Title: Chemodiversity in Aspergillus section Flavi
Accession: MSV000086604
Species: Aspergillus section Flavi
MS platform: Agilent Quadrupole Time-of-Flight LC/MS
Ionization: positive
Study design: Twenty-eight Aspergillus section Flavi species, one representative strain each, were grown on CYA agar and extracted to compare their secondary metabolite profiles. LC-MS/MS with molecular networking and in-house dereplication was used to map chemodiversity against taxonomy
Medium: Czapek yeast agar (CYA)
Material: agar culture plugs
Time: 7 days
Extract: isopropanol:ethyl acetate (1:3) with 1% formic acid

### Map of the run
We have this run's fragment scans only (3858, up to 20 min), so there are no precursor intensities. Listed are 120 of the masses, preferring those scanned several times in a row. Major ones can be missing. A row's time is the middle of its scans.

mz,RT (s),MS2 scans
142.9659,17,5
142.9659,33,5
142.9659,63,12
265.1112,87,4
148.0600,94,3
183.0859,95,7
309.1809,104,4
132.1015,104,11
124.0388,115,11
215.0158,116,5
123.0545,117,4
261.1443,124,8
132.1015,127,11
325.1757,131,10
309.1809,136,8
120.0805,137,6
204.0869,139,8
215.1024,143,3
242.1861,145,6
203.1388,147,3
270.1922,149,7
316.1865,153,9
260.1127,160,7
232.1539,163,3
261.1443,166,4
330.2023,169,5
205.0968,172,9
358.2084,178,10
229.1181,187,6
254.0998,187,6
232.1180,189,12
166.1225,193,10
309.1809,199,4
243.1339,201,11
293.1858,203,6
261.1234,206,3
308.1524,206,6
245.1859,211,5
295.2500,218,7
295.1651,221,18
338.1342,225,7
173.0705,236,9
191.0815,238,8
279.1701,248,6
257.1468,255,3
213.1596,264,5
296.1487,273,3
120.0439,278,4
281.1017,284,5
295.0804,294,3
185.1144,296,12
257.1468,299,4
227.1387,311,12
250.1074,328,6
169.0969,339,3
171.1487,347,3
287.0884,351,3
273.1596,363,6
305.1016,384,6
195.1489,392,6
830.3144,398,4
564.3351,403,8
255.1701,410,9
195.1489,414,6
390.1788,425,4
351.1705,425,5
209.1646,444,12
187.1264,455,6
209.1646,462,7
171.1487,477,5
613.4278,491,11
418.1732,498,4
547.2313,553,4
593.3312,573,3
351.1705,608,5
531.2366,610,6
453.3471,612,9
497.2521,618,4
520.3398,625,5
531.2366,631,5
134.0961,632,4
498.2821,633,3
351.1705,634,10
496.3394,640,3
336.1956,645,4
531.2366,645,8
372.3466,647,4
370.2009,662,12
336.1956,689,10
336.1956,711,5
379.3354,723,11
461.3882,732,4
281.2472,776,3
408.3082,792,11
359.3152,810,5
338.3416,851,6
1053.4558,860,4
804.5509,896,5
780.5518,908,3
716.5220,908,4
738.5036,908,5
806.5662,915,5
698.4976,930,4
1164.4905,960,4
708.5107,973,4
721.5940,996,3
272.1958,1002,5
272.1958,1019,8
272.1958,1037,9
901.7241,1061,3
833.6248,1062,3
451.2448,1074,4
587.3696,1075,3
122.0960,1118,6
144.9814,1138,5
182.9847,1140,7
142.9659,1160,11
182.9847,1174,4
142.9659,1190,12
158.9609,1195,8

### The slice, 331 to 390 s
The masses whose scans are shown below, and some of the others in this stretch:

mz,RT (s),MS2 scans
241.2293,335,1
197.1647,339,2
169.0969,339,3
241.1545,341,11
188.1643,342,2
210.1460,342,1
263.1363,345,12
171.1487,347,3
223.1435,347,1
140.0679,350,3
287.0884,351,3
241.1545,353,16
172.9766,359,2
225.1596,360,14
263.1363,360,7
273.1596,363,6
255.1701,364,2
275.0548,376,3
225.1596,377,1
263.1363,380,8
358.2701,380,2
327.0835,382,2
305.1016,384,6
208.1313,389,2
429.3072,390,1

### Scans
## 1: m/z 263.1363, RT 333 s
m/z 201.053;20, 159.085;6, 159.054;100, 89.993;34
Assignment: Ion formula C12H20N2NaO3+; adduct and structure open. Another ion of the same compound would help confirm this.

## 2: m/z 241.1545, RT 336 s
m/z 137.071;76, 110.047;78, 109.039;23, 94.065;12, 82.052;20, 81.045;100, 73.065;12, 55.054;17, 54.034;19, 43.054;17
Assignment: Ion C12H21N2O3+, likely [M+H]+ of C12H20N2O3; structure open. Estimated probability 0.94.
Fragment ions: 43.054 C3H7+; 54.034 C3H4N+; 55.054 C4H7+; 73.065 C4H9O+; 81.045 C4H5N2+; 94.065 C6H8N+; 109.039 C5H5N2O+; 110.047 C5H6N2O+•; 137.071 C7H9N2O+
Chance of each structure for C12H20N2O3 [M+H]+: CCC(C)(O)c1cnc(CC(C)C)c(=O)n1O 0.23; Neohydroxyaspergillic Acid, CC(C)Cc1ncc(C(O)C(C)C)n(O)c1=O 0.19; not listed 0.58

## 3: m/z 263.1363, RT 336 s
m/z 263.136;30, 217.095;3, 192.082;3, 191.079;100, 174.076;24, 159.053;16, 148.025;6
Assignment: Tentative composition C12H20N2NaO3+. Estimated probability 0.59.
Fragment ions: 159.053 C7H8N2NaO+; 174.076 C8H11N2NaO+•; 191.079 C8H12N2NaO2+ loss of C4H8O; 263.136 precursor
Chance of each structure for C12H20N2O3 [M+Na]+: CCC(C)(O)c1cnc(CC(C)C)c(=O)n1O 0.10; not listed 0.90

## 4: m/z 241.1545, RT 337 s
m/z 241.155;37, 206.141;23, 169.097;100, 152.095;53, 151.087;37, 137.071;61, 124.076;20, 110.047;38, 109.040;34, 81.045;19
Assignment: Ion C12H21N2O3+, likely [M+H]+ of C12H20N2O3; structure open. Estimated probability 0.98.
Fragment ions: 81.045 C4H5N2+; 109.040 C5H5N2O+; 110.047 C5H6N2O+•; 124.076 C7H10NO+; 137.071 C7H9N2O+; 151.087 C8H11N2O+ loss of C4H10O2; 152.095 C8H12N2O+•; 169.097 C8H13N2O2+ loss of C4H8O; 206.141 C12H18N2O+•; 241.155 precursor
Chance of each structure for C12H20N2O3 [M+H]+: Neohydroxyaspergillic Acid, CC(C)Cc1ncc(C(O)C(C)C)n(O)c1=O 0.19; CCC(C)(O)c1cnc(CC(C)C)c(=O)n1O 0.16; not listed 0.65

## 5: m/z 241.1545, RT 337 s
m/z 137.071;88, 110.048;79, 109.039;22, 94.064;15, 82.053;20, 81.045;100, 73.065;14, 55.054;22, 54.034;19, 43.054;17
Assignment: Ion C12H21N2O3+, likely [M+H]+ of C12H20N2O3; structure open. Estimated probability 0.94.
Fragment ions: 43.054 C3H7+; 54.034 C3H4N+; 55.054 C4H7+; 73.065 C4H9O+; 81.045 C4H5N2+; 94.064 C6H8N+; 109.039 C5H5N2O+; 110.048 C5H6N2O+•; 137.071 C7H9N2O+
Chance of each structure for C12H20N2O3 [M+H]+: CCC(C)(O)c1cnc(CC(C)C)c(=O)n1O 0.23; Neohydroxyaspergillic Acid, CC(C)Cc1ncc(C(O)C(C)C)n(O)c1=O 0.19; not listed 0.58

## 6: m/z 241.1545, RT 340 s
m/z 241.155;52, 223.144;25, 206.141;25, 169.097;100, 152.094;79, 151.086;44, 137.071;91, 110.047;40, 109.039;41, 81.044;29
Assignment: Ion C12H21N2O3+, likely [M+H]+ of C12H20N2O3; structure open. Estimated probability 0.98.
Fragment ions: 81.044 C4H5N2+; 109.039 C5H5N2O+; 110.047 C5H6N2O+•; 137.071 C7H9N2O+; 151.086 C8H11N2O+ loss of C4H10O2; 152.094 C8H12N2O+•; 169.097 C8H13N2O2+ loss of C4H8O; 206.141 C12H18N2O+•; 223.144 C12H19N2O2+ loss of H2O; 241.155 precursor
Chance of each structure for C12H20N2O3 [M+H]+: Neohydroxyaspergillic Acid, CC(C)Cc1ncc(C(O)C(C)C)n(O)c1=O 0.19; CCC(C)(O)c1cnc(CC(C)C)c(=O)n1O 0.16; not listed 0.65

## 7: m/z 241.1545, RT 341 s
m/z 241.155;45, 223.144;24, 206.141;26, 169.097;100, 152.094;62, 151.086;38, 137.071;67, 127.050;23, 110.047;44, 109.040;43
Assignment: Ion C12H21N2O3+, likely [M+H]+ of C12H20N2O3; structure open. Estimated probability 0.98.
Fragment ions: 109.040 C5H5N2O+; 110.047 C5H6N2O+•; 127.050 C5H7N2O2+; 137.071 C7H9N2O+; 151.086 C8H11N2O+ loss of C4H10O2; 152.094 C8H12N2O+•; 169.097 C8H13N2O2+ loss of C4H8O; 206.141 C12H18N2O+•; 223.144 C12H19N2O2+ loss of H2O; 241.155 precursor
Chance of each structure for C12H20N2O3 [M+H]+: Neohydroxyaspergillic Acid, CC(C)Cc1ncc(C(O)C(C)C)n(O)c1=O 0.19; CCC(C)(O)c1cnc(CC(C)C)c(=O)n1O 0.16; not listed 0.65

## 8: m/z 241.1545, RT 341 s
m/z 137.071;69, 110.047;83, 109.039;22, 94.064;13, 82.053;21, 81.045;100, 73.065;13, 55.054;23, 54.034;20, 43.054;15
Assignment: Ion C12H21N2O3+, likely [M+H]+ of C12H20N2O3; structure open. Estimated probability 0.94.
Fragment ions: 43.054 C3H7+; 54.034 C3H4N+; 55.054 C4H7+; 73.065 C4H9O+; 81.045 C4H5N2+; 94.064 C6H8N+; 109.039 C5H5N2O+; 110.047 C5H6N2O+•; 137.071 C7H9N2O+
Chance of each structure for C12H20N2O3 [M+H]+: CCC(C)(O)c1cnc(CC(C)C)c(=O)n1O 0.23; Neohydroxyaspergillic Acid, CC(C)Cc1ncc(C(O)C(C)C)n(O)c1=O 0.19; not listed 0.58

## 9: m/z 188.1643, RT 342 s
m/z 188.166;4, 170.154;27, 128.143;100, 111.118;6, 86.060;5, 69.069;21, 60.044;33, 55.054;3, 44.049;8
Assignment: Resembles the [M+H]+ spectrum of N-(10-hydroxy-10-methylundecyl)acetamide (CC(=O)NCCCCCCCCCC(C)(C)O, m/z 244.2271); the precursor differs by -C4H8. Formula C10H21NO2, [M+H]+. Treat the relationship as a lead only.
Fragment ions: 44.049 C2H6N+; 55.054 C4H7+; 60.044 C2H6NO+; 69.069 C5H9+; 86.060 C4H8NO+; 128.143 C8H18N+ loss of C2H4O2; 170.154 C10H20NO+ loss of H2O

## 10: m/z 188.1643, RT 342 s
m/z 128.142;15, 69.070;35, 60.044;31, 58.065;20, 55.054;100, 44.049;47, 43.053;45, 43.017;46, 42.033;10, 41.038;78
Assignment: Ion C10H22NO2+, likely [M+H]+ of C10H21NO2; structure open. Estimated probability 0.99.
Fragment ions: 41.038 C3H5+; 42.033 C2H4N+; 43.017 C2H3O+; 43.053 C3H7+; 44.049 C2H6N+; 55.054 C4H7+; 58.065 C3H8N+; 60.044 C2H6NO+; 69.070 C5H9+
Chance of each structure for C10H21NO2 [M+H]+: CCCCCC(O)C(C)NC(C)=O (in silico) 0.18; N-(2-hydroxyoctyl)acetamide, CCCCCCC(O)CNC(C)=O 0.06; not listed 0.76

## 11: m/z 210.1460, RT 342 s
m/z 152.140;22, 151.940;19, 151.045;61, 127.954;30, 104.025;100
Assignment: Elutes with scan 9, and the two masses fit one molecule, C10H21NO2, as [M+H]+ there and [M+Na]+ here. That would make the ion C10H21NNaO2+.

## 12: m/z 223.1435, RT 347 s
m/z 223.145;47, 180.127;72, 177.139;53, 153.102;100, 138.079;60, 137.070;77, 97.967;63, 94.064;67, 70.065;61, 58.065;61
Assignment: Ion formula C12H19N2O2+; adduct and structure open. Estimated probability 0.98.
Fragment ions: 58.065 C3H8N+; 70.065 C4H8N+; 94.064 C6H8N+; 137.070 C7H9N2O+ loss of C5H10O; 138.079 C7H10N2O+•; 153.102 C8H13N2O+ loss of C4H6O; 177.139 C11H17N2+ loss of CH2O2; 223.145 precursor

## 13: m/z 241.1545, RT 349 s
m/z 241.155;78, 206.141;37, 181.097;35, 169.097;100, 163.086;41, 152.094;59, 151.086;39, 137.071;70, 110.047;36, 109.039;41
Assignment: Ion C12H21N2O3+, likely [M+H]+ of C12H20N2O3; structure open. Estimated probability 0.97.
Fragment ions: 109.039 C5H5N2O+; 110.047 C5H6N2O+•; 137.071 C7H9N2O+; 151.086 C8H11N2O+ loss of C4H10O2; 152.094 C8H12N2O+•; 163.086 C9H11N2O+; 169.097 C8H13N2O2+ loss of C4H8O; 181.097 C9H13N2O2+ loss of C3H8O; 206.141 C12H18N2O+•; 241.155 precursor
Chance of each structure for C12H20N2O3 [M+H]+: Neohydroxyaspergillic Acid, CC(C)Cc1ncc(C(O)C(C)C)n(O)c1=O 0.19; CCC(C)(O)c1cnc(CC(C)C)c(=O)n1O 0.16; not listed 0.65

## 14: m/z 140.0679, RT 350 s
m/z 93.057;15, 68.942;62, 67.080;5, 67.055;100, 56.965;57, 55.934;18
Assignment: Tentative composition C5H11NNaO2+. A better scan would help confirm this. Much of the strong signal is not assigned to this ion.

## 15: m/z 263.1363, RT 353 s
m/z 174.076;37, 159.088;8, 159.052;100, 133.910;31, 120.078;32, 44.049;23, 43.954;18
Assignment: Tentative composition C12H20N2NaO3+. Estimated probability 0.74.
Fragment ions: 44.049 C2H6N+; 120.078 C6H11NNa+; 159.052 C7H8N2NaO+; 174.076 C8H11N2NaO+•

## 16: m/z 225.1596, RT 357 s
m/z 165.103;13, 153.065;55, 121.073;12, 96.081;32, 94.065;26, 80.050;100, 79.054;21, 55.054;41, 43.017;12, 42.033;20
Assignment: Ion C12H21N2O2+, likely [M+H]+ of C12H20N2O2; structure open. Estimated probability 0.73.
Fragment ions: 42.033 C2H4N+; 43.017 C2H3O+; 55.054 C4H7+; 79.054 C6H7+; 80.050 C5H6N+; 94.065 C6H8N+; 96.081 C6H10N+; 153.065 C7H9N2O2+ loss of C5H12; 165.103 C9H13N2O+ loss of C3H8O
Chance of each structure for C12H20N2O2 [M+H]+: Aspergillic acid, CCC(C)c1cnc(CC(C)C)c(=O)n1O 0.47; COCc1cc(CC2CC(N)C2(C)C)no1 0.07; Ochramide A, CC(C)Cc1cnc(C(O)C(C)C)c(=O)[nH]1 0.06; not listed 0.40

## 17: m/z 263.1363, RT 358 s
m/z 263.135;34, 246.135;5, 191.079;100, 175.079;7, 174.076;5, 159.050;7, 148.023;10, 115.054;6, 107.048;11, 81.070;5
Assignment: Tentative composition C12H20N2NaO3+. Estimated probability 0.59.
Fragment ions: 81.070 C6H9+; 107.048 C7H7O+; 115.054 C9H7+; 191.079 C8H12N2NaO2+ loss of C4H8O; 263.135 precursor
Chance of each structure for C12H20N2O3 [M+Na]+: CCC(C)(O)c1cnc(CC(C)C)c(=O)n1O 0.10; not listed 0.90

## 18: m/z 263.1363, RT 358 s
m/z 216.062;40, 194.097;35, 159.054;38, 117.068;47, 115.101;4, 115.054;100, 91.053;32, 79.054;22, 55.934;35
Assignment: Ion C12H20N2NaO3+, likely [M+Na]+ of C12H20N2O3; structure open. Estimated probability 0.74.
Fragment ions: 79.054 C6H7+; 91.053 C7H7+; 115.054 C9H7+

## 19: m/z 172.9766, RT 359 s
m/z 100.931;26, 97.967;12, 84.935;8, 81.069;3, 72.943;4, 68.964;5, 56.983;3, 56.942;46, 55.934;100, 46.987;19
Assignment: Reads as inorganic or metal-containing ion. Estimated probability 0.80.

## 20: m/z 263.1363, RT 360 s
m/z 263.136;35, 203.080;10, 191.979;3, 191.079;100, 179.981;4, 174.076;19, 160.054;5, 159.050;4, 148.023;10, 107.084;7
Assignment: Tentative composition C12H20N2NaO3+. Estimated probability 0.59.
Fragment ions: 107.084 C8H11+; 174.076 C8H11N2NaO+•; 191.079 C8H12N2NaO2+ loss of C4H8O; 203.080 C9H12N2NaO2+ loss of C3H8O; 263.136 precursor
Chance of each structure for C12H20N2O3 [M+Na]+: CCC(C)(O)c1cnc(CC(C)C)c(=O)n1O 0.10; not listed 0.90

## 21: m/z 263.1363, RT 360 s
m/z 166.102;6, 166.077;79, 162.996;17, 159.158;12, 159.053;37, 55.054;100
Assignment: Tentative composition C12H20N2NaO3+. A better scan would help confirm this. Estimated probability 0.73.
Fragment ions: 55.054 C4H7+; 159.053 C7H8N2NaO+

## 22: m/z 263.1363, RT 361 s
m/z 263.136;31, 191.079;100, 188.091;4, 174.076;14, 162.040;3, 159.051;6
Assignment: Tentative composition C12H20N2NaO3+. Estimated probability 0.59.
Fragment ions: 174.076 C8H11N2NaO+•; 191.079 C8H12N2NaO2+ loss of C4H8O; 263.136 precursor
Chance of each structure for C12H20N2O3 [M+Na]+: CCC(C)(O)c1cnc(CC(C)C)c(=O)n1O 0.10; not listed 0.90

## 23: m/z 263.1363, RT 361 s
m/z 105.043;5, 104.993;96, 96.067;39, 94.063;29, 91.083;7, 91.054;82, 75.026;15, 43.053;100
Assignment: Tentative composition C12H20N2NaO3+. A better scan would help confirm this. Much of the strong signal is not assigned to this ion.

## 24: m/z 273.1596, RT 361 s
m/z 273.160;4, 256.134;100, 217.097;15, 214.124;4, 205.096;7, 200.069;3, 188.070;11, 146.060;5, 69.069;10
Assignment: Ion C16H21N2O2+, likely [M+H]+ of C16H20N2O2; structure open. Estimated probability 0.98. Likely class: Indoles and derivatives.
Fragment ions: 69.069 C5H9+; 146.060 C9H8NO+; 188.070 C11H10NO2+ loss of C5H11N; 205.096 C11H13N2O2+ loss of C5H8; 217.097 C12H13N2O2+ loss of C4H8; 256.134 C16H18NO2+ loss of NH3; 273.160 precursor
Chance of each structure for C16H20N2O2 [M+H]+: CC(C)=CCc1cccc2[nH]cc(CC(N)C(=O)O)c12 0.17; R-n-dmat, C=CC(C)(C)n1cc(CC(N)C(=O)O)c2ccccc21 0.12; 2-amino-3-[1-(3-methylbut-2-enyl)indol-3-yl]propanoic acid, CC(C)=CCn1cc(CC(N)C(=O)O)c2ccccc21 0.04; 7-(3-methylbut-2-enyl)-tryptophan, CC(C)=CCc1cccc2c(CC(N)C(=O)O)c[nH]c12 0.04; CC(C)=CCc1ccc2c(CC(N)C(=O)O)c[nH]c2c1 0.04; not listed 0.59

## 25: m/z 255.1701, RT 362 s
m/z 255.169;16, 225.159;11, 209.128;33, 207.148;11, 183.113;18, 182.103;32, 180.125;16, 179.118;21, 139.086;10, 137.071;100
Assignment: Mass differences fit CH2O to 225.159, C2H6O to 209.128. Ranked ion formulas (unconfirmed): C13H23N2O3+, score 0.68. Under C13H23N2O3+: fragment formulas: 225.159 C12H21N2O2+, 209.128 C11H17N2O2+, 207.148 C12H19N2O+, 183.113 C9H15N2O2+, 179.118 C10H15N2O+, 139.086 C7H11N2O+, 137.071 C7H9N2O+. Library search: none.

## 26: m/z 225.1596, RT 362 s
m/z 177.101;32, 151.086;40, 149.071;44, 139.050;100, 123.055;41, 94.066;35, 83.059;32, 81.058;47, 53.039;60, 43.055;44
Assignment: Ion C12H21N2O2+, likely [M+H]+ of C12H20N2O2; structure open. Estimated probability 0.86. Likely class: Diazines. A better scan would help confirm this.
Fragment ions: 43.055 C3H7+; 53.039 C4H5+; 83.059 C4H7N2+; 94.066 C6H8N+; 123.055 C6H7N2O+; 139.050 C6H7N2O2+ loss of C6H14; 151.086 C8H11N2O+ loss of C4H10O
Chance of each structure for C12H20N2O2 [M+H]+: 6-(2-hydroxybutan-2-yl)-3-(2-methylpropyl)-1H-pyrazin-2-one, CCC(C)(O)c1cnc(CC(C)C)c(=O)[nH]1 0.31; Aspergillic acid, CCC(C)c1cnc(CC(C)C)c(=O)n1O 0.08; Ochramide A, CC(C)Cc1cnc(C(O)C(C)C)c(=O)[nH]1 0.03; not listed 0.58

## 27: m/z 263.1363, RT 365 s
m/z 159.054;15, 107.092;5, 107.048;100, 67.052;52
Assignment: Tentative composition C12H20N2NaO3+. Another ion of the same compound would help confirm this. Estimated probability 0.87.
Fragment ions: 107.048 C7H7O+

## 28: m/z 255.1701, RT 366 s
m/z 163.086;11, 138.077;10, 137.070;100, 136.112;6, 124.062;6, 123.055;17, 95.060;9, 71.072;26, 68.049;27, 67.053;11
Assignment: By mass alone: 136.112 C9H14N+, 95.060 C5H7N2+, 68.049 C4H6N+. Ranked ion formulas (unconfirmed): C13H23N2O3+, score 0.41. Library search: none.

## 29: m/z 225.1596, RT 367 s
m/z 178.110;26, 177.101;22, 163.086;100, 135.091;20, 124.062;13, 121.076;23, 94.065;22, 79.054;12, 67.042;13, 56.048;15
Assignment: Ion C12H21N2O2+, likely [M+H]+ of C12H20N2O2; structure open. A better scan would help confirm this. Estimated probability 0.76.
Fragment ions: 56.048 C3H6N+; 79.054 C6H7+; 94.065 C6H8N+; 121.076 C7H9N2+; 124.062 C6H8N2O+•; 135.091 C8H11N2+ loss of C4H10O2; 163.086 C9H11N2O+; 177.101 C10H13N2O+; 178.110 C10H14N2O+•

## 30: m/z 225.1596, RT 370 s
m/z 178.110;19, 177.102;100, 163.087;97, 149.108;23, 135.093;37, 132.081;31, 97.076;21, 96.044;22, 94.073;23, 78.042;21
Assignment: Tentative composition C12H21N2O2+. Estimated probability 0.66.
Fragment ions: 96.044 C5H6NO+; 97.076 C5H9N2+; 132.081 C9H10N+; 149.108 C9H13N2+ loss of C3H8O2; 163.087 C9H11N2O+; 177.102 C10H13N2O+; 178.110 C10H14N2O+•

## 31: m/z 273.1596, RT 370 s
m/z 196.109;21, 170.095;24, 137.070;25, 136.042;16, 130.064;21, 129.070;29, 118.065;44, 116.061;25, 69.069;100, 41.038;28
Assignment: Ion C16H21N2O2+, likely [M+H]+ of C16H20N2O2; structure open. A better scan would help confirm this. Estimated probability 0.91.
Fragment ions: 41.038 C3H5+; 69.069 C5H9+; 116.061 C9H8+•; 118.065 C8H8N+; 129.070 C10H9+; 130.064 C9H8N+; 137.070 C7H9N2O+; 170.095 C12H12N+
Chance of each structure for C16H20N2O2 [M+H]+: CC(C)=CCc1cccc2[nH]cc(CC(N)C(=O)O)c12 0.18; R-n-dmat, C=CC(C)(C)n1cc(CC(N)C(=O)O)c2ccccc21 0.11; 2-amino-3-[1-(3-methylbut-2-enyl)indol-3-yl]propanoic acid, CC(C)=CCn1cc(CC(N)C(=O)O)c2ccccc21 0.04; 7-(3-methylbut-2-enyl)-tryptophan, CC(C)=CCc1cccc2c(CC(N)C(=O)O)c[nH]c12 0.03; CC(C)=CCc1ccc2c(CC(N)C(=O)O)c[nH]c2c1 0.03; not listed 0.61

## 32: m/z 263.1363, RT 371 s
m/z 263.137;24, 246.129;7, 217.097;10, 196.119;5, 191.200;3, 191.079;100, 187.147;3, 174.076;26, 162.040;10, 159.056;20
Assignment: Tentative composition C12H20N2NaO3+. Estimated probability 0.59.
Fragment ions: 162.040 C6H7N2NaO2+•; 174.076 C8H11N2NaO+•; 191.079 C8H12N2NaO2+ loss of C4H8O; 263.137 precursor
Chance of each structure for C12H20N2O3 [M+Na]+: CCC(C)(O)c1cnc(CC(C)C)c(=O)n1O 0.10; not listed 0.90

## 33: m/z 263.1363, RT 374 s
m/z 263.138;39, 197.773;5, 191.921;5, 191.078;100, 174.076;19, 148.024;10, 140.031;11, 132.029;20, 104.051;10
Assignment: Tentative composition C12H20N2NaO3+. Estimated probability 0.59.
Fragment ions: 132.029 C5H5N2NaO+•; 140.031 C4H7NNaO3+; 174.076 C8H11N2NaO+•; 191.078 C8H12N2NaO2+ loss of C4H8O; 263.138 precursor
Chance of each structure for C12H20N2O3 [M+Na]+: CCC(C)(O)c1cnc(CC(C)C)c(=O)n1O 0.10; not listed 0.90

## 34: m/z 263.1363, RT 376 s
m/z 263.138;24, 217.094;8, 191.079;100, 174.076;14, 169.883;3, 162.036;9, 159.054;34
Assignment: Tentative composition C12H20N2NaO3+. Estimated probability 0.59.
Fragment ions: 174.076 C8H11N2NaO+•; 191.079 C8H12N2NaO2+ loss of C4H8O; 217.094 C10H14N2NaO2+ loss of C2H6O; 263.138 precursor
Chance of each structure for C12H20N2O3 [M+Na]+: CCC(C)(O)c1cnc(CC(C)C)c(=O)n1O 0.10; not listed 0.90

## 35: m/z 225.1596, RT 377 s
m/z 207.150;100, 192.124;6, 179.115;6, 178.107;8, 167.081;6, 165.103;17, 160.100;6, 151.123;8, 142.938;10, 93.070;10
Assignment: Ion formula C12H21N2O2+; adduct and structure open. A better scan would help confirm this.

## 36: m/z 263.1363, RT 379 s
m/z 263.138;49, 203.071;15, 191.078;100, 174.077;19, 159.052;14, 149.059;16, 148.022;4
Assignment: Tentative composition C12H20N2NaO3+. Estimated probability 0.59.
Fragment ions: 149.059 C9H9O2+; 159.052 C7H8N2NaO+; 174.077 C8H11N2NaO+•; 191.078 C8H12N2NaO2+ loss of C4H8O; 263.138 precursor
Chance of each structure for C12H20N2O3 [M+Na]+: CCC(C)(O)c1cnc(CC(C)C)c(=O)n1O 0.10; not listed 0.90

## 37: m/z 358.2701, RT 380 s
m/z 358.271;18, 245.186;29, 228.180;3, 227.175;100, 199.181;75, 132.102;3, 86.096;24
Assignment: Ion C18H36N3O4+, likely [M+H]+ of C18H35N3O4; structure open. Estimated probability 0.96.
Fragment ions: 86.096 C5H12N+; 199.181 C11H23N2O+; 227.175 C12H23N2O2+; 245.186 C12H25N2O3+; 358.271 precursor
Chance of each structure for C18H35N3O4 [M+H]+: Leu-leu-leu, CC(C)CC(N)C(=O)NC(CC(C)C)C(=O)NC(CC(C)C)C(=O)O 0.17; Ile-Ile-Ile, CCC(C)C(N)C(=O)NC(C(=O)NC(C(=O)O)C(C)CC)C(C)CC 0.03; not listed 0.80

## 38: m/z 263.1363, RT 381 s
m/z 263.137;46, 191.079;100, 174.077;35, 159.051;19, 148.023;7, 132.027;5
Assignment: Tentative composition C12H20N2NaO3+. Estimated probability 0.59.
Fragment ions: 174.077 C8H11N2NaO+•; 191.079 C8H12N2NaO2+ loss of C4H8O; 263.137 precursor
Chance of each structure for C12H20N2O3 [M+Na]+: CCC(C)(O)c1cnc(CC(C)C)c(=O)n1O 0.10; not listed 0.90

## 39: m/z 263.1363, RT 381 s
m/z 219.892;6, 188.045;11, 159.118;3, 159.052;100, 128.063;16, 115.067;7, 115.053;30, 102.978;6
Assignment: Ion C12H20N2NaO3+, likely [M+Na]+ of C12H20N2O3; structure open. Estimated probability 0.74.
Fragment ions: 102.978 C4NaO2+; 115.053 C9H7+; 159.052 C7H8N2NaO+

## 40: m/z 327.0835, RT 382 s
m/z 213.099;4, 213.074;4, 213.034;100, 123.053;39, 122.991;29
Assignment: Ion formula C16H16NaO6+; adduct and structure open. Another ion of the same compound would help confirm this. Much of the strong signal is not assigned to this ion.

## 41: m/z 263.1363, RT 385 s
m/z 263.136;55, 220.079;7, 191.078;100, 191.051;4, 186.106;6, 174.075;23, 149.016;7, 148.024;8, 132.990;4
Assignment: Tentative composition C12H20N2NaO3+. Estimated probability 0.59.
Fragment ions: 174.075 C8H11N2NaO+•; 191.078 C8H12N2NaO2+ loss of C4H8O; 263.136 precursor
Chance of each structure for C12H20N2O3 [M+Na]+: CCC(C)(O)c1cnc(CC(C)C)c(=O)n1O 0.10; not listed 0.90

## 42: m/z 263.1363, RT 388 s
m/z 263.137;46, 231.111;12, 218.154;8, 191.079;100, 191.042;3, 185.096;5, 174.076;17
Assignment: Tentative composition C12H20N2NaO3+. Estimated probability 0.59.
Fragment ions: 174.076 C8H11N2NaO+•; 191.079 C8H12N2NaO2+ loss of C4H8O; 231.111 C11H16N2NaO2+ loss of CH4O; 263.137 precursor
Chance of each structure for C12H20N2O3 [M+Na]+: CCC(C)(O)c1cnc(CC(C)C)c(=O)n1O 0.10; not listed 0.90

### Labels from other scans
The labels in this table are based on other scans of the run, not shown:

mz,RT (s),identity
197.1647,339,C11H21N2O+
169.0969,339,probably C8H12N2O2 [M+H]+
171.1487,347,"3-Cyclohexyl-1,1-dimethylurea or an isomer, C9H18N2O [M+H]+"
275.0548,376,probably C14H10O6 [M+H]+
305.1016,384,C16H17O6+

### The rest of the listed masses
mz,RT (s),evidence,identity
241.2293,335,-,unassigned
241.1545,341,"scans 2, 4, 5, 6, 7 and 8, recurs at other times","probably C12H20N2O3 [M+H]+ (perhaps background, or a peak's tail)"
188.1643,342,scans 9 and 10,probably C10H21NO2 [M+H]+
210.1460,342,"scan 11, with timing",probably [M+Na]+ of the molecule that gives 188.1643 (C10H21NO2)
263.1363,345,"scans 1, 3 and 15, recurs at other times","probably C12H20N2NaO3+ (perhaps background, or a peak's tail)"
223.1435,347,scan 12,C12H19N2O2+
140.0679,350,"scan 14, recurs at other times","tentatively C5H11NNaO2+ (the spectrum may be mixed) (perhaps background, or a peak's tail)"
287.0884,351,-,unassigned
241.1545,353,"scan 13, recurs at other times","probably C12H20N2O3 [M+H]+ (perhaps background, or a peak's tail)"
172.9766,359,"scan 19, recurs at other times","probably an inorganic or metal-containing ion (perhaps background, or a peak's tail)"
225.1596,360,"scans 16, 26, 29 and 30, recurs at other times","probably C12H20N2O2 [M+H]+ (perhaps background, or a peak's tail)"
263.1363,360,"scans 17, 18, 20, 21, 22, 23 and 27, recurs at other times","probably C12H20N2O3 [M+Na]+ (perhaps background, or a peak's tail)"
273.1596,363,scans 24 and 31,probably C16H20N2O2 [M+H]+
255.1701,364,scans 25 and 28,unassigned
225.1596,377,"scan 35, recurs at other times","probably C12H21N2O2+ (perhaps background, or a peak's tail)"
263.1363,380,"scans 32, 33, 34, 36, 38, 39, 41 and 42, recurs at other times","probably C12H20N2O3 [M+Na]+ (perhaps background, or a peak's tail)"
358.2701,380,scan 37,probably C18H35N3O4 [M+H]+
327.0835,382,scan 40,probably C16H16NaO6+ (the spectrum may be mixed)
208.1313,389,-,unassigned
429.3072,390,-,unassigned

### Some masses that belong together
- At 342 s, 2 masses probably come from one molecule, C10H21NO2: 188.1643 [M+H]+ and 210.1460 [M+Na]+.